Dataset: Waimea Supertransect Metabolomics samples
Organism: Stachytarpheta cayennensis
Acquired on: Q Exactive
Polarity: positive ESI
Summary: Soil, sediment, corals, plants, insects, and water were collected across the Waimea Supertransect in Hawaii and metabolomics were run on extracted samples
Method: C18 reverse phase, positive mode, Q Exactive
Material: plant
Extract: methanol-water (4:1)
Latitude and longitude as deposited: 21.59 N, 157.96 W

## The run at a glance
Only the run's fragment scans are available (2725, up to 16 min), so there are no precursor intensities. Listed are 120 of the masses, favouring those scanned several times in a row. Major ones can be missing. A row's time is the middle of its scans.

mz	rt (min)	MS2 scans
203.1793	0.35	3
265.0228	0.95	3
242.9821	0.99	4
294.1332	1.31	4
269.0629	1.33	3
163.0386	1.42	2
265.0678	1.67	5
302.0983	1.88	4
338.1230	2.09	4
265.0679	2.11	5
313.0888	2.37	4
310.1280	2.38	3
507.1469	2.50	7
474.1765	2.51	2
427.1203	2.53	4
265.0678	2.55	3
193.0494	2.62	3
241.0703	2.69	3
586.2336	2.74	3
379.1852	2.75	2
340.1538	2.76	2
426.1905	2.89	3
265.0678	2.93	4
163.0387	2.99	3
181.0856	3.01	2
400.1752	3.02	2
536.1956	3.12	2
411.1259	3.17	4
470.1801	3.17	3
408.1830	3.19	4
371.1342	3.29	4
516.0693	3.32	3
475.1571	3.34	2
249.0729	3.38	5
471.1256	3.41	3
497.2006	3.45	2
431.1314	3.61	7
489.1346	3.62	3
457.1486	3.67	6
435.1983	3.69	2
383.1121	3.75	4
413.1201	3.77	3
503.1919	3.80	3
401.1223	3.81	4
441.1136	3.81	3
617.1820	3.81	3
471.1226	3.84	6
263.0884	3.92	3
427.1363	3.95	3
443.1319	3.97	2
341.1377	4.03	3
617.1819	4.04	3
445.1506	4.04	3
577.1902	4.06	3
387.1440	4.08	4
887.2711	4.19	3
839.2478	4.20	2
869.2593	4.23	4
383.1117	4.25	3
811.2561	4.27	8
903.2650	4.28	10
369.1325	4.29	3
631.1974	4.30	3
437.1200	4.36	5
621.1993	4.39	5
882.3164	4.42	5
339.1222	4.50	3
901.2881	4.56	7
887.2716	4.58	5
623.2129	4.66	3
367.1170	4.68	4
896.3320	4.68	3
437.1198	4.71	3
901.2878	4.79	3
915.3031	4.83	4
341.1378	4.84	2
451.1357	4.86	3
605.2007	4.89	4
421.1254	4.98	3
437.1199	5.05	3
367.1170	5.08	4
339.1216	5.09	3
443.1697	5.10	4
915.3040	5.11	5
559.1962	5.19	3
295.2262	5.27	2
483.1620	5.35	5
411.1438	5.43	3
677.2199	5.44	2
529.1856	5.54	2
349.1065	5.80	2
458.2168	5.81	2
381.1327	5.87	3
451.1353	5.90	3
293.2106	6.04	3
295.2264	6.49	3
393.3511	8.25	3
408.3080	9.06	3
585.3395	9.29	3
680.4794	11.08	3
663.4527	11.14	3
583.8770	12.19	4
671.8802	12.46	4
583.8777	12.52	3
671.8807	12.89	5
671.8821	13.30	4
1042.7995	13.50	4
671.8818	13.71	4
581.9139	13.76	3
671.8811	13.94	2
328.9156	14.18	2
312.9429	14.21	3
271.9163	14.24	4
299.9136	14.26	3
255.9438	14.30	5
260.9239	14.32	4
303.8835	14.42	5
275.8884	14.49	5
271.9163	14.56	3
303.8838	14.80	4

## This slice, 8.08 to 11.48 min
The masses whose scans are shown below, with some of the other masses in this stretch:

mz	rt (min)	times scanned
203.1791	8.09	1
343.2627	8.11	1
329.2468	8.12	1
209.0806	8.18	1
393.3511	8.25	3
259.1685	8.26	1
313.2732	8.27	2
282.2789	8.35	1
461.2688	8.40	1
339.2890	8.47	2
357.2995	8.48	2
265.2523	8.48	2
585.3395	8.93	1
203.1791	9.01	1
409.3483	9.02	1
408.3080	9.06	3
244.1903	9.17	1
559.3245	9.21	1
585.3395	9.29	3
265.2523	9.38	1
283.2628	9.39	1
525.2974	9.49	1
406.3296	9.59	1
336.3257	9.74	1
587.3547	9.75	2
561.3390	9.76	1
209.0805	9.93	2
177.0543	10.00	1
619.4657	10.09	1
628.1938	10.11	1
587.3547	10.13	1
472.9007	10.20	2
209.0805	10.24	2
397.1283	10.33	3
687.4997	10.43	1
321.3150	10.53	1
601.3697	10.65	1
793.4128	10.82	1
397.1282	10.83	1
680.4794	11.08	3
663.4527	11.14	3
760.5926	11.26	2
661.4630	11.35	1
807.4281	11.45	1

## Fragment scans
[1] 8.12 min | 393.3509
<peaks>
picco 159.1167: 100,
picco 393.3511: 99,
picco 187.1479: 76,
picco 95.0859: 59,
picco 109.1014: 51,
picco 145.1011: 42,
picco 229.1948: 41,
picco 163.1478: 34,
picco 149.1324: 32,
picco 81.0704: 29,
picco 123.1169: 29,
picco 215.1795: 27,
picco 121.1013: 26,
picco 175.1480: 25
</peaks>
Ion formula C29H45+; adduct and structure open. (p = 1.00).
Peak assignments: 81.0704 C6H9+ | 95.0859 C7H11+ | 109.1014 C8H13+ | 121.1013 C9H13+ | 123.1169 C9H15+ | 145.1011 C11H13+ | 149.1324 C11H17+ | 159.1167 C12H15+ | 163.1478 C12H19+ | 175.1480 C13H19+ | 187.1479 C14H19+ | 215.1795 C16H23+ (C13H22 lost) | 229.1948 C17H25+ (C12H20 lost) | 393.3511 C29H45+ (precursor)

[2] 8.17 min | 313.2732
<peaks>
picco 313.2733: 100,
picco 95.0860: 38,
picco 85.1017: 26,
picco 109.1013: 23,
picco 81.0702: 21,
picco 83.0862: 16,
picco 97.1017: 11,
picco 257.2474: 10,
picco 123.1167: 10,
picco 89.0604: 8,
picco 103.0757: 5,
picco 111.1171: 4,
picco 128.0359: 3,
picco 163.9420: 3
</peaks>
Ion formula C19H37O3+; adduct and structure open. (p = 1.00). Class: Glycerolipids.
Peak assignments: 81.0702 C6H9+ | 83.0862 C6H11+ | 85.1017 C6H13+ | 95.0860 C7H11+ | 97.1017 C7H13+ | 103.0757 C5H11O2+ | 109.1013 C8H13+ | 111.1171 C8H15+ | 123.1167 C9H15+ (C10H22O3 lost) | 257.2474 C16H33O2+ (C3H4O lost) | 313.2733 C19H37O3+ (precursor)

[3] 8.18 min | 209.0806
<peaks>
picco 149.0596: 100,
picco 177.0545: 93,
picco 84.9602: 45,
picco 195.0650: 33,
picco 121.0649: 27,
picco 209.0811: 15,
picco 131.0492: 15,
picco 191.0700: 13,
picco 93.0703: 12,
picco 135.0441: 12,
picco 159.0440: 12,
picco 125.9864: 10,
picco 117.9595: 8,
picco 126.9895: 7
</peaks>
Ion formula C11H13O4+; adduct and structure open. (p = 1.00).
Peak assignments: 93.0703 C7H9+ (C4H4O4 lost) | 121.0649 C8H9O+ (C3H4O3 lost) | 131.0492 C9H7O+ (C2H6O3 lost) | 135.0441 C8H7O2+ (C3H6O2 lost) | 149.0596 C9H9O2+ (C2H4O2 lost) | 159.0440 C10H7O2+ | 177.0545 C10H9O3+ (CH4O lost) | 191.0700 C11H11O3+ (H2O lost) | 195.0650 C10H11O4+ (CH2 lost) | 209.0811 C11H13O4+ (precursor)

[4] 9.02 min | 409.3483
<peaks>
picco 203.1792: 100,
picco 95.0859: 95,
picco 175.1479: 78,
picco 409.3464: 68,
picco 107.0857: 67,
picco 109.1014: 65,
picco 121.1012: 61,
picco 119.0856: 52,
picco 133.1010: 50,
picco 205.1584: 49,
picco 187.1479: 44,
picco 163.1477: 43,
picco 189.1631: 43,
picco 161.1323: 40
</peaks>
Fragments with one fitting formula: 161.1323 C12H17+, 133.1010 C10H13+, 121.1012 C9H13+, 119.0856 C9H11+, 109.1014 C8H13+, 107.0857 C8H11+, 95.0859 C7H11+.

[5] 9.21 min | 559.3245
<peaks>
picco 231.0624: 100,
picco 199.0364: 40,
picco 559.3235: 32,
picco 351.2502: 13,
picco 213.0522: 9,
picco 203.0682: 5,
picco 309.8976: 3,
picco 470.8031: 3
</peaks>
Tentative formulas, best first: C30H48NaO8+, score 0.12.

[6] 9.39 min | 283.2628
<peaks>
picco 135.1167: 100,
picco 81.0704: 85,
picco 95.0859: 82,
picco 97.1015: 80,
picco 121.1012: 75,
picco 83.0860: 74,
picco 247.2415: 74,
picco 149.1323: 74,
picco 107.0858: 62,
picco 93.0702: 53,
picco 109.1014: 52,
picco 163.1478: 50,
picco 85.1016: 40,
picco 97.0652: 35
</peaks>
Ion formula C18H35O2+; adduct and structure open. (p = 1.00).
Peak assignments: 81.0704 C6H9+ | 83.0860 C6H11+ | 85.1016 C6H13+ (C12H22O2 lost) | 93.0702 C7H9+ | 95.0859 C7H11+ (C11H24O2 lost) | 97.0652 C6H9O+ (C12H26O lost) | 97.1015 C7H13+ (C11H22O2 lost) | 107.0858 C8H11+ | 109.1014 C8H13+ (C10H22O2 lost) | 121.1012 C9H13+ | 135.1167 C10H15+ | 149.1323 C11H17+ | 247.2415 C18H31+ (2 H2O lost)

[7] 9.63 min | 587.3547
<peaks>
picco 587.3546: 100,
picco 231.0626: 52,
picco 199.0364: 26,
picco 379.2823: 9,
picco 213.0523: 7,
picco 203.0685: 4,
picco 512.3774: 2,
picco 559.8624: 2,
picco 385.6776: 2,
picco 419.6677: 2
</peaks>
Ion C32H52NaO8+, likely [M+Na]+ of C32H52O8; structure open. (p = 0.87).
Peak assignments: 199.0364 C10H8NaO3+ | 203.0685 C10H12NaO3+ | 213.0523 C11H10NaO3+ | 231.0626 C11H12NaO4+ | 379.2823 C21H40NaO4+ | 587.3546 C32H52NaO8+ (precursor)

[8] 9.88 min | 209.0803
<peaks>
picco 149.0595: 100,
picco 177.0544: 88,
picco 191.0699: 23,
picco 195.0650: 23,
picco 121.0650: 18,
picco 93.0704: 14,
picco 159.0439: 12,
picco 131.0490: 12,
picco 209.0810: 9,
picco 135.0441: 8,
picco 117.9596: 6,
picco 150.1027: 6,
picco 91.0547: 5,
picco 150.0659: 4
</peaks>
Ion formula C11H13O4+; adduct and structure open. (p = 1.00).
Peak assignments: 91.0547 C7H7+ (C4H6O4 lost) | 93.0704 C7H9+ (C4H4O4 lost) | 121.0650 C8H9O+ (C3H4O3 lost) | 131.0490 C9H7O+ (C2H6O3 lost) | 135.0441 C8H7O2+ (C3H6O2 lost) | 149.0595 C9H9O2+ (C2H4O2 lost) | 159.0439 C10H7O2+ | 177.0544 C10H9O3+ (CH4O lost) | 191.0699 C11H11O3+ (H2O lost) | 195.0650 C10H11O4+ (CH2 lost) | 209.0810 C11H13O4+ (precursor)

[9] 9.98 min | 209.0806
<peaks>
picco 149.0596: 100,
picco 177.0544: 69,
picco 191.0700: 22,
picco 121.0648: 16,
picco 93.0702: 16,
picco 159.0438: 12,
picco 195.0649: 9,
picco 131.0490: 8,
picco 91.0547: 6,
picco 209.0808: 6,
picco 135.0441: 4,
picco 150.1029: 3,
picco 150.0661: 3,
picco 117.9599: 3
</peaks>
Ion formula C11H13O4+; adduct and structure open. (p = 1.00).
Peak assignments: 91.0547 C7H7+ (C4H6O4 lost) | 93.0702 C7H9+ (C4H4O4 lost) | 121.0648 C8H9O+ (C3H4O3 lost) | 131.0490 C9H7O+ (C2H6O3 lost) | 135.0441 C8H7O2+ (C3H6O2 lost) | 149.0596 C9H9O2+ (C2H4O2 lost) | 159.0438 C10H7O2+ | 177.0544 C10H9O3+ (CH4O lost) | 191.0700 C11H11O3+ (H2O lost) | 195.0649 C10H11O4+ (CH2 lost) | 209.0808 C11H13O4+ (precursor)

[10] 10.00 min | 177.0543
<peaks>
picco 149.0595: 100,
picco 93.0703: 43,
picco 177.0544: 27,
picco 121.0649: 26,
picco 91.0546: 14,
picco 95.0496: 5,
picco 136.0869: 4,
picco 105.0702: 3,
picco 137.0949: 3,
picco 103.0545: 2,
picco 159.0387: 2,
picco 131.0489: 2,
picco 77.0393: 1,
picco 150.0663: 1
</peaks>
Ion formula C10H9O3+; adduct and structure open. (p = 1.00). Class: Benzofurans.
Peak assignments: 91.0546 C7H7+ (C3H2O3 lost) | 93.0703 C7H9+ (C3O3 lost) | 95.0496 C6H7O+ (C4H2O2 lost) | 121.0649 C8H9O+ (C2O2 lost) | 149.0595 C9H9O2+ (CO lost) | 177.0544 C10H9O3+ (precursor)

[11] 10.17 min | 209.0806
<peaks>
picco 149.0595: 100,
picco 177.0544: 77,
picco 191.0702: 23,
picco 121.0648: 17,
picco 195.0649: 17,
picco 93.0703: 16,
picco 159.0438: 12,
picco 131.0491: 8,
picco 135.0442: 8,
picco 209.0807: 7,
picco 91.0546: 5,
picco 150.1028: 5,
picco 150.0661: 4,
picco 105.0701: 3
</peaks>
Ion formula C11H13O4+; adduct and structure open. (p = 1.00).
Peak assignments: 91.0546 C7H7+ (C4H6O4 lost) | 93.0703 C7H9+ (C4H4O4 lost) | 121.0648 C8H9O+ (C3H4O3 lost) | 131.0491 C9H7O+ (C2H6O3 lost) | 135.0442 C8H7O2+ (C3H6O2 lost) | 149.0595 C9H9O2+ (C2H4O2 lost) | 159.0438 C10H7O2+ | 177.0544 C10H9O3+ (CH4O lost) | 191.0702 C11H11O3+ (H2O lost) | 195.0649 C10H11O4+ (CH2 lost) | 209.0807 C11H13O4+ (precursor)

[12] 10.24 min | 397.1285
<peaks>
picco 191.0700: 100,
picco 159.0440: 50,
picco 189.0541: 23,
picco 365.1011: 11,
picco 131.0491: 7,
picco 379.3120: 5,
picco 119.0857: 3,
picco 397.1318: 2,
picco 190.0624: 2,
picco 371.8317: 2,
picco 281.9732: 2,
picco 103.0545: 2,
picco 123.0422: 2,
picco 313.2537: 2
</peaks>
Ion formula C22H21O7+; adduct and structure open. (p = 0.99).
Peak assignments: 131.0491 C9H7O+ | 159.0440 C10H7O2+ | 189.0541 C11H9O3+ | 191.0700 C11H11O3+ | 397.1318 C22H21O7+ (precursor)

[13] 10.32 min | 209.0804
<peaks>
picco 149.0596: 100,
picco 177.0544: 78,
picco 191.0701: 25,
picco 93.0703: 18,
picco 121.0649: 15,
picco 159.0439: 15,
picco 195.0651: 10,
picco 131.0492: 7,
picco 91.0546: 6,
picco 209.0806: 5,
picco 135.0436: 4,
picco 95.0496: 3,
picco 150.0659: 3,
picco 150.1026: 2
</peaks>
Ion formula C11H13O4+; adduct and structure open. (p = 1.00).
Peak assignments: 91.0546 C7H7+ (C4H6O4 lost) | 93.0703 C7H9+ (C4H4O4 lost) | 121.0649 C8H9O+ (C3H4O3 lost) | 131.0492 C9H7O+ (C2H6O3 lost) | 149.0596 C9H9O2+ (C2H4O2 lost) | 159.0439 C10H7O2+ | 177.0544 C10H9O3+ (CH4O lost) | 191.0701 C11H11O3+ (H2O lost) | 195.0651 C10H11O4+ (CH2 lost) | 209.0806 C11H13O4+ (precursor)

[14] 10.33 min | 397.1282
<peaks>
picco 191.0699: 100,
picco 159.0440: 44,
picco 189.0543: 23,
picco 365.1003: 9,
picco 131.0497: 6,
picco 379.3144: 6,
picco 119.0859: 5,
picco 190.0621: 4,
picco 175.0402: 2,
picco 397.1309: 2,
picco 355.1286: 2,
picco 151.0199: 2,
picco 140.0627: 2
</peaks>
Ion formula C22H21O7+; adduct and structure open. (p = 0.99).
Peak assignments: 119.0859 C9H11+ | 131.0497 C9H7O+ | 159.0440 C10H7O2+ | 189.0543 C11H9O3+ | 191.0699 C11H11O3+ | 397.1309 C22H21O7+ (precursor)

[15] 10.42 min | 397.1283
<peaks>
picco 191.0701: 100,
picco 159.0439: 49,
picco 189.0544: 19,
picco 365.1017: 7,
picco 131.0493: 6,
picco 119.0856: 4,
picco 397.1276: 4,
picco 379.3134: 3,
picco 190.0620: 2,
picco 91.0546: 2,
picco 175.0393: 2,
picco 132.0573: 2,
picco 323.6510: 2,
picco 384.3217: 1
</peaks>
Ion formula C22H21O7+; adduct and structure open. (p = 0.99).
Peak assignments: 119.0856 C9H11+ | 131.0493 C9H7O+ | 159.0439 C10H7O2+ | 189.0544 C11H9O3+ | 191.0701 C11H11O3+ | 365.1017 C21H17O6+ (CH4O lost) | 397.1276 C22H21O7+ (precursor)

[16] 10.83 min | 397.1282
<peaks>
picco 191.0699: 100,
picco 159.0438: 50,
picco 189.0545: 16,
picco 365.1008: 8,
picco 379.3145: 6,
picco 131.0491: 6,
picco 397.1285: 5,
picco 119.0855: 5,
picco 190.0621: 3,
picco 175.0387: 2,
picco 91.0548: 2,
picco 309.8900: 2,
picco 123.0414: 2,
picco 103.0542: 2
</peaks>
Ion formula C22H21O7+; adduct and structure open. (p = 0.99).
Peak assignments: 119.0855 C9H11+ | 131.0491 C9H7O+ | 159.0438 C10H7O2+ | 189.0545 C11H9O3+ | 191.0699 C11H11O3+ | 397.1285 C22H21O7+ (precursor)

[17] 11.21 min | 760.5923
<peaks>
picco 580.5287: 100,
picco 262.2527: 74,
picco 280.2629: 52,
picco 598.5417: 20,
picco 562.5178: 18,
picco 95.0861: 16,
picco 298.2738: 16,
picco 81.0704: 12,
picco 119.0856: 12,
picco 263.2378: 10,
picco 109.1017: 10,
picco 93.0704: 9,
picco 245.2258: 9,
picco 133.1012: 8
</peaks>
Ion formula C42H82NO10+; adduct and structure open. (p = 0.99). Class: Sphingolipids.
Peak assignments: 81.0704 C6H9+ | 93.0704 C7H9+ | 95.0861 C7H11+ | 109.1017 C8H13+ | 119.0856 C9H11+ | 133.1012 C10H13+ | 245.2258 C18H29+ | 262.2527 C18H32N+ | 263.2378 C18H31O+ | 280.2629 C18H34NO+ | 298.2738 C18H36NO2+ | 598.5417 C36H72NO5+ (C6H10O5 lost)

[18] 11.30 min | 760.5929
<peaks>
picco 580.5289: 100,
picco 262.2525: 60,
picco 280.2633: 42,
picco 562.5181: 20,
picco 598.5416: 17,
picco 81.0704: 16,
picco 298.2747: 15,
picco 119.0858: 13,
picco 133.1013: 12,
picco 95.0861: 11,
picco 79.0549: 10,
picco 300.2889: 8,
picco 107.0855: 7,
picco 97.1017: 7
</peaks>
Ion C42H82NO10+, likely [M+H]+ of C42H81NO10; structure open. (p = 0.97). Class: Sphingolipids.
Peak assignments: 79.0549 C6H7+ | 81.0704 C6H9+ | 95.0861 C7H11+ | 97.1017 C7H13+ | 107.0855 C8H11+ | 119.0858 C9H11+ | 133.1013 C10H13+ | 262.2525 C18H32N+ | 280.2633 C18H34NO+ | 298.2747 C18H36NO2+ | 580.5289 C36H70NO4+ (C6H12O6 lost) | 598.5416 C36H72NO5+ (C6H10O5 lost)

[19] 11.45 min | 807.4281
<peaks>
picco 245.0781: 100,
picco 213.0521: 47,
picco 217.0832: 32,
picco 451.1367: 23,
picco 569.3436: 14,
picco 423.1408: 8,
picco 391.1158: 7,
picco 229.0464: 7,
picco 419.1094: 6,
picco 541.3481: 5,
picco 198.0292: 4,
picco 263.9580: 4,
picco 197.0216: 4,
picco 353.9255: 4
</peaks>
Tentative composition C44H64NaO12+. (p = 0.56).
Peak assignments: 213.0521 C11H10NaO3+ | 217.0832 C11H14NaO3+ | 229.0464 C11H10NaO4+ | 245.0781 C12H14NaO4+ | 391.1158 C21H20NaO6+ | 419.1094 C22H20NaO7+ | 423.1408 C22H24NaO7+ | 451.1367 C23H24NaO8+

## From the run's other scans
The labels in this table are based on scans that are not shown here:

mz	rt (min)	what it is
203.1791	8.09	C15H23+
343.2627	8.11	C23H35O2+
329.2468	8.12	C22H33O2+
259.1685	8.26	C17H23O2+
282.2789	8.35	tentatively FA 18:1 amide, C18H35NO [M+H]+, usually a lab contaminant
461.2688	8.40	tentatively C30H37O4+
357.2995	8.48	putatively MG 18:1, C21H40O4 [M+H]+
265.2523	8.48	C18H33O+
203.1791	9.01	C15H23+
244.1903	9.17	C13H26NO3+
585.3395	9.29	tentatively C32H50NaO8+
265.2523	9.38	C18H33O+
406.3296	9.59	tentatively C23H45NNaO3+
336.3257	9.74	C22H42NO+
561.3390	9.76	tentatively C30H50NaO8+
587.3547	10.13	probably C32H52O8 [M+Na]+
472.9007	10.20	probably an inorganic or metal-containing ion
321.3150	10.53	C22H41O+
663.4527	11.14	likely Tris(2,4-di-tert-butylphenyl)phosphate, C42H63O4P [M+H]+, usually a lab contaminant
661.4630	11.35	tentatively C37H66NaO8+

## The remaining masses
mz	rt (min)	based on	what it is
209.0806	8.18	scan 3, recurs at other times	C11H13O4+ (perhaps background, or a peak's tail)
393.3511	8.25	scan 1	C29H45+
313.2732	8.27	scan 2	C19H37O3+
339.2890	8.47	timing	probably [M+H-H2O]+ of the molecule that gives 357.2995 (putatively MG 18:1)
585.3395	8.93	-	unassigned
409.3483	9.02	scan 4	unassigned
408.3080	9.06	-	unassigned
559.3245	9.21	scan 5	unassigned
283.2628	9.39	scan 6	C18H35O2+
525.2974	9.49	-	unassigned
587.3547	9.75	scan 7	probably C32H52O8 [M+Na]+
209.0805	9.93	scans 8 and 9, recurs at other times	C11H13O4+ (perhaps background, or a peak's tail)
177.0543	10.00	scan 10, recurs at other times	C10H9O3+ (perhaps background, or a peak's tail)
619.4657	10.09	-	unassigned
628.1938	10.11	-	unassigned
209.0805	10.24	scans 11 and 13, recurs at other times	C11H13O4+ (perhaps background, or a peak's tail)
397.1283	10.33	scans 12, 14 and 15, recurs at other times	C22H21O7+ (perhaps background, or a peak's tail)
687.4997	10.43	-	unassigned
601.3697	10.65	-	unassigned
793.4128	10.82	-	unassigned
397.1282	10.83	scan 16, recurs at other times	C22H21O7+ (perhaps background, or a peak's tail)
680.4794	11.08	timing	probably [M+NH4]+ of the molecule that gives 663.4527 (likely Tris(2,4-di-tert-butylphenyl)phosphate), usually a lab contaminant
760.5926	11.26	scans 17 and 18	probably C42H81NO10 [M+H]+
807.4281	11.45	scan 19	tentatively C44H64NaO12+

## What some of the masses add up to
- At 8.48 min, 2 masses probably come from one molecule, putatively MG 18:1 (C21H40O4): 357.2995 [M+H]+ and 339.2890 [M+H-H2O]+.
- At 11.14 min, 2 masses probably come from one molecule, likely Tris(2,4-di-tert-butylphenyl)phosphate (C42H63O4P), usually a lab contaminant: 663.4527 [M+H]+ and 680.4794 [M+NH4]+.